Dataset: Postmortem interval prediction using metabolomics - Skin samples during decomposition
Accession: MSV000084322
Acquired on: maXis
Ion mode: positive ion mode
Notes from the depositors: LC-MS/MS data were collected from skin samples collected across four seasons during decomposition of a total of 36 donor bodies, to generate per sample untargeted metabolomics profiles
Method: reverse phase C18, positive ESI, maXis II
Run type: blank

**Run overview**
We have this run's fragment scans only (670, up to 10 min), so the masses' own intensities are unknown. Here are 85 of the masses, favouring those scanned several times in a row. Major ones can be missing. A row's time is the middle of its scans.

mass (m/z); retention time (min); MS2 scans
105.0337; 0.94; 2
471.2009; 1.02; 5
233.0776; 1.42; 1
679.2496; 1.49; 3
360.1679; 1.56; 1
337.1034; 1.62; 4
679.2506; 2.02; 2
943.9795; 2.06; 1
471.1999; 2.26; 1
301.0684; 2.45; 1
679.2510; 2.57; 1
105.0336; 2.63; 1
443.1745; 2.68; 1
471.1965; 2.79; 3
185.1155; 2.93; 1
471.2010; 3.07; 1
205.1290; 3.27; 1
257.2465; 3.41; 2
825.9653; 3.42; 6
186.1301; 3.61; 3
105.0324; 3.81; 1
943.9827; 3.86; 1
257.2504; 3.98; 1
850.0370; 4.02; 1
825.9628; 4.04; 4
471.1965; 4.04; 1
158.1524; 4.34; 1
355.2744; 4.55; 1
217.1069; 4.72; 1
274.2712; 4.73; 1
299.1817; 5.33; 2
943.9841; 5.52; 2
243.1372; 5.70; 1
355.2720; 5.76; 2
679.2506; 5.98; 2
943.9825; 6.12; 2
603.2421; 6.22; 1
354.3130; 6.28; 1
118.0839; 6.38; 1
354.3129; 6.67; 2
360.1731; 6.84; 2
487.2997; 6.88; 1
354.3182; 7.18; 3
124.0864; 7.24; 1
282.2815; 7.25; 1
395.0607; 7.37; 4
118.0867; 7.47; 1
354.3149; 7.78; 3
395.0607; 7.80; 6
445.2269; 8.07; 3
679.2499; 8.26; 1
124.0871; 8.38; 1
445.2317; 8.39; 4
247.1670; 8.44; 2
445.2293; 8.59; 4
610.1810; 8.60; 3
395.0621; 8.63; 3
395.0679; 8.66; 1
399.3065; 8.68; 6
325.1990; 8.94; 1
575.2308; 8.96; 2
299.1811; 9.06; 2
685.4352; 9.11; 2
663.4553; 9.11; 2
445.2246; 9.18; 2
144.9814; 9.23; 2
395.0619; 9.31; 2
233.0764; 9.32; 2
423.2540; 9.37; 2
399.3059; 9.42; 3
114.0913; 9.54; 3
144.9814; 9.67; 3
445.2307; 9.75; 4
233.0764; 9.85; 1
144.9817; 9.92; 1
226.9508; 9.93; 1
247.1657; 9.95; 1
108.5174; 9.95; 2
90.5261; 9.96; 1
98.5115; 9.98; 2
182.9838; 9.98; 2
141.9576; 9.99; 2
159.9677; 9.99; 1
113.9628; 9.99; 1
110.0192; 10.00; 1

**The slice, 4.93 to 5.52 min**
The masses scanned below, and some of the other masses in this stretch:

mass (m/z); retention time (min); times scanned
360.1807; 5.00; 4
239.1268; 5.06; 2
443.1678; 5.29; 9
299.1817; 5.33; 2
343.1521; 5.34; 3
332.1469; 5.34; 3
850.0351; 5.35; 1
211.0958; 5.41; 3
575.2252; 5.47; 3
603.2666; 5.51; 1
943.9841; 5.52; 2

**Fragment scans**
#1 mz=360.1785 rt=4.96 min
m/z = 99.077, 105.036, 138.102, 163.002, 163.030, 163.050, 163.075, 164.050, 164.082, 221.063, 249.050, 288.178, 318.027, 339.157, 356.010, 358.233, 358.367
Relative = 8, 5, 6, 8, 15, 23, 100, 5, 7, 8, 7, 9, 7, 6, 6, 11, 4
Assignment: Composition C20H26NO5+; not identified further. A better scan would help confirm this. Confidence 0.90.
Annotated peaks: 163.075 = C10H11O2+ (C10H15NO3 lost)

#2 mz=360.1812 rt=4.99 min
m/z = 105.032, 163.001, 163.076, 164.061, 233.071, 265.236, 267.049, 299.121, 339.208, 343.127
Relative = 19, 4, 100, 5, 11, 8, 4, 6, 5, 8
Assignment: Ion formula probably C20H26NO5+. A better scan would help confirm this. Confidence 0.88.
Annotated peaks: 163.076 = C10H11O2+ (C10H15NO3 lost); 105.032 = C7H5O+

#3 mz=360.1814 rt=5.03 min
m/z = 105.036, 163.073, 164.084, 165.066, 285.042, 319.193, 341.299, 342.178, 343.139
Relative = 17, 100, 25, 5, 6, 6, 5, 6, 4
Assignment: Composition C20H26NO5+; not identified further. A better scan would help confirm this. Much of the strong signal is not assigned to this ion.

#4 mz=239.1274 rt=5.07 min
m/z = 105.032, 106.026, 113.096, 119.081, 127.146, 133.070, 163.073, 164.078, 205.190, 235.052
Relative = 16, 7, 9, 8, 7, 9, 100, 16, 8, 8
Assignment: Composition C13H19O4+; not identified further. A better scan would help confirm this. Much of the strong signal is not assigned to this ion.

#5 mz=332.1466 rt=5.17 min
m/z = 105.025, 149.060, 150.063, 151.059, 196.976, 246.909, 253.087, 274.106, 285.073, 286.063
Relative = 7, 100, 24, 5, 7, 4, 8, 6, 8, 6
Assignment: Likely formula C18H18O5 ([M+NH4]+, ion C18H22NO5+). A better scan would help confirm this. Confidence 0.71.
Chance of each structure for C18H18O5 [M+NH4]+: Diethylene glycol dibenzoate, O=C(OCCOCCOC(=O)c1ccccc1)c1ccccc1 (0.32); something else (0.68)
Annotated peaks: 274.106 = C15H16NO4+ (C3H6O lost); 253.087 = C16H13O3+; 151.059 = C5H11O5+ (C13H11N lost); 149.060 = C9H9O2+ (C9H13NO3 lost)

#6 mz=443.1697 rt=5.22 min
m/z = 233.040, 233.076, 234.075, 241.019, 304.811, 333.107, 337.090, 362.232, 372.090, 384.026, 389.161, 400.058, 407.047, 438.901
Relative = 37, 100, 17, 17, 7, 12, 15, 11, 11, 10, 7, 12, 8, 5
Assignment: Ion formula probably C22H28NaO8+. A better scan would help confirm this. Confidence 0.90.
Annotated peaks: 233.076 = C11H14NaO4+

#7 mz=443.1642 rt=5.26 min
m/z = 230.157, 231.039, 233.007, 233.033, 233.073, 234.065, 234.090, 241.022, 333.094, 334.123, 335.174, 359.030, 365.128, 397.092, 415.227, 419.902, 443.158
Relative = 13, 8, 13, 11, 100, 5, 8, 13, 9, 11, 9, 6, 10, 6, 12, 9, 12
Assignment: Ion formula probably C22H28NaO8+. A better scan would help confirm this. Much of the strong signal is not assigned to this ion.

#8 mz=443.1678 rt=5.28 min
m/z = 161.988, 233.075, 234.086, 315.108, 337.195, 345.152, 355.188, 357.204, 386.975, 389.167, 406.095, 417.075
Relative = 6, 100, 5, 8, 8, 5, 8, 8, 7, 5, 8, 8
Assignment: Ion formula probably C22H28NaO8+. A better scan would help confirm this. Much of the strong signal is not assigned to this ion.

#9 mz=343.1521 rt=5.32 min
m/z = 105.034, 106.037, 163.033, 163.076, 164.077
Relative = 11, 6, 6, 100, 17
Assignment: Tentatively Di(propylene glycol) dibenzoate, CC(COCC(C)OC(=O)c1ccccc1)OC(=O)c1ccccc1 (C20H22O5, [M+H]+). A better scan would help confirm this. Confidence 0.50.
Chance of each structure for C20H22O5 [M+H]+: Di(propylene glycol) dibenzoate, CC(COCC(C)OC(=O)c1ccccc1)OC(=O)c1ccccc1 (0.50); 2-(2-benzoyloxypropoxy)propyl benzoate, CC(COC(=O)c1ccccc1)OCC(C)OC(=O)c1ccccc1 (0.06); 3-(3-benzoyloxypropoxy)propyl benzoate, O=C(OCCCOCCCOC(=O)c1ccccc1)c1ccccc1 (0.06); 3-(2-benzoyloxypropoxy)propyl benzoate, CC(COCCCOC(=O)c1ccccc1)OC(=O)c1ccccc1 (0.03); something else (0.35)
Annotated peaks: 163.076 = C10H11O2+ (C10H12O3 lost); 105.034 = C7H5O+

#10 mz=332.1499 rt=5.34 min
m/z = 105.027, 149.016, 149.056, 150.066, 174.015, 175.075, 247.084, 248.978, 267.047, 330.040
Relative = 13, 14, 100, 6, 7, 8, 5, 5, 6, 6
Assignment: Ion formula probably C18H22NO5+. A better scan would help confirm this. Much of the strong signal is not assigned to this ion.

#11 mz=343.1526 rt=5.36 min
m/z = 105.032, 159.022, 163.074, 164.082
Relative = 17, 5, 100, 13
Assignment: Tentatively Di(propylene glycol) dibenzoate, CC(COCC(C)OC(=O)c1ccccc1)OC(=O)c1ccccc1 (C20H22O5, [M+H]+). Confidence 0.60. Likely class: Benzene and substituted derivatives.
Chance of each structure for C20H22O5 [M+H]+: Di(propylene glycol) dibenzoate, CC(COCC(C)OC(=O)c1ccccc1)OC(=O)c1ccccc1 (0.60); 2-(2-benzoyloxypropoxy)propyl benzoate, CC(COC(=O)c1ccccc1)OCC(C)OC(=O)c1ccccc1 (0.11); 3-(3-benzoyloxypropoxy)propyl benzoate, O=C(OCCCOCCCOC(=O)c1ccccc1)c1ccccc1 (0.10); 2-(1-benzoyloxypropan-2-yloxy)propyl benzoate, CC(COC(=O)c1ccccc1)OC(C)COC(=O)c1ccccc1 (0.09); something else (0.10)
Annotated peaks: 163.074 = C10H11O2+ (C10H12O3 lost); 105.032 = C7H5O+

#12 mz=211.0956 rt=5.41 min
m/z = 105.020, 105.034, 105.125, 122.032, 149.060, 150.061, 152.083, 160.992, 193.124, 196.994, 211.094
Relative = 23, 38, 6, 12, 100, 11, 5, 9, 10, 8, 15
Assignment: Likely formula C11H14O4 ([M+H]+, ion C11H15O4+). Confidence 0.76.
Chance of each structure for C11H14O4 [M+H]+: 2-(2-Hydroxyethoxy)ethyl benzoate, O=C(OCCOCCO)c1ccccc1 (0.46); 2-(methoxymethoxy)ethyl benzoate, COCOCCOC(=O)c1ccccc1 (0.18); something else (0.36)
Annotated peaks: 149.060 = C9H9O2+ (C2H6O2 lost); 105.034 = C7H5O+ (C4H10O3 lost); 105.020 = C3H5O4+ (C8H10 lost)

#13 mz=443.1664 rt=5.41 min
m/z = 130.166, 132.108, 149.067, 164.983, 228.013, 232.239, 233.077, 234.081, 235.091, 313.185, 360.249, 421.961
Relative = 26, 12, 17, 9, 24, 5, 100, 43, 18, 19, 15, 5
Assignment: Composition C22H28NaO8+; not identified further. A better scan would help confirm this. Much of the strong signal is not assigned to this ion.

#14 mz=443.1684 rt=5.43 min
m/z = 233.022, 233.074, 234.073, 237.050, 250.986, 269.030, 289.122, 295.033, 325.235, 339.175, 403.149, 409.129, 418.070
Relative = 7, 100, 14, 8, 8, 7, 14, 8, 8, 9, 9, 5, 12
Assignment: Ion formula probably C22H28NaO8+. A better scan would help confirm this. Much of the strong signal is not assigned to this ion.

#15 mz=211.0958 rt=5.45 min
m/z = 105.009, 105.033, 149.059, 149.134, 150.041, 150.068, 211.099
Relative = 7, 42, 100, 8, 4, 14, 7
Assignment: Likely 2-(2-Hydroxyethoxy)ethyl benzoate, O=C(OCCOCCO)c1ccccc1 (C11H14O4, [M+H]+). Confidence 0.75. Likely class: Benzene and substituted derivatives.
Chance of each structure for C11H14O4 [M+H]+: 2-(2-Hydroxyethoxy)ethyl benzoate, O=C(OCCOCCO)c1ccccc1 (0.75); something else (0.25)
Annotated peaks: 211.099 = C11H15O4+ precursor; 149.059 = C9H9O2+ (C2H6O2 lost); 105.033 = C7H5O+ benzoyl

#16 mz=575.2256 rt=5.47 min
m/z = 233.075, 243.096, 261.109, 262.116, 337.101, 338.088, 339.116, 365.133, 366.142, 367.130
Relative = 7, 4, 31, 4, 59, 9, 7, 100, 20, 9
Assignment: Likely formula C31H36O9 ([M+Na]+, ion C31H36NaO9+). A better scan would help confirm this. Confidence 0.74.
Annotated peaks: 367.130 = C23H20NaO3+; 365.133 = C20H22NaO5+; 261.109 = C13H18NaO4+

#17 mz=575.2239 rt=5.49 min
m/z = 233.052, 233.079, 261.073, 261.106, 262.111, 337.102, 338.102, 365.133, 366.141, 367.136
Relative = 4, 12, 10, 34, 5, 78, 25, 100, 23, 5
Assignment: Likely formula C31H36O9 ([M+Na]+, ion C31H36NaO9+). Confidence 0.78.
Annotated peaks: 365.133 = C20H22NaO5+; 337.102 = C18H18NaO5+

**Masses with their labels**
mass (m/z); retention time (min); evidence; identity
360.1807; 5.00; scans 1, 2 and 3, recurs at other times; probably C20H26NO5+ (perhaps background, or a peak's tail)
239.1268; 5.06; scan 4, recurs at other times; probably C13H19O4+ (the spectrum may be mixed) (perhaps background, or a peak's tail)
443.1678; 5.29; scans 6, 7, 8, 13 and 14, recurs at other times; tentatively C22H28NaO8+ (perhaps background, or a peak's tail)
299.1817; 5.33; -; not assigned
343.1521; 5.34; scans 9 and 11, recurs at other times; tentatively Di(propylene glycol) dibenzoate, C20H22O5 [M+H]+, usually a lab contaminant (perhaps background, or a peak's tail)
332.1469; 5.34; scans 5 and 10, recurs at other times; probably C18H18O5 [M+NH4]+ (perhaps background, or a peak's tail)
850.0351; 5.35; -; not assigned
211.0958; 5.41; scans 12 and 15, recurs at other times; likely 2-(2-Hydroxyethoxy)ethyl benzoate, C11H14O4 [M+H]+, usually a lab contaminant (perhaps background, or a peak's tail)
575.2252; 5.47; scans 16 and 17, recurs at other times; probably C31H36O9 [M+Na]+ (perhaps background, or a peak's tail)
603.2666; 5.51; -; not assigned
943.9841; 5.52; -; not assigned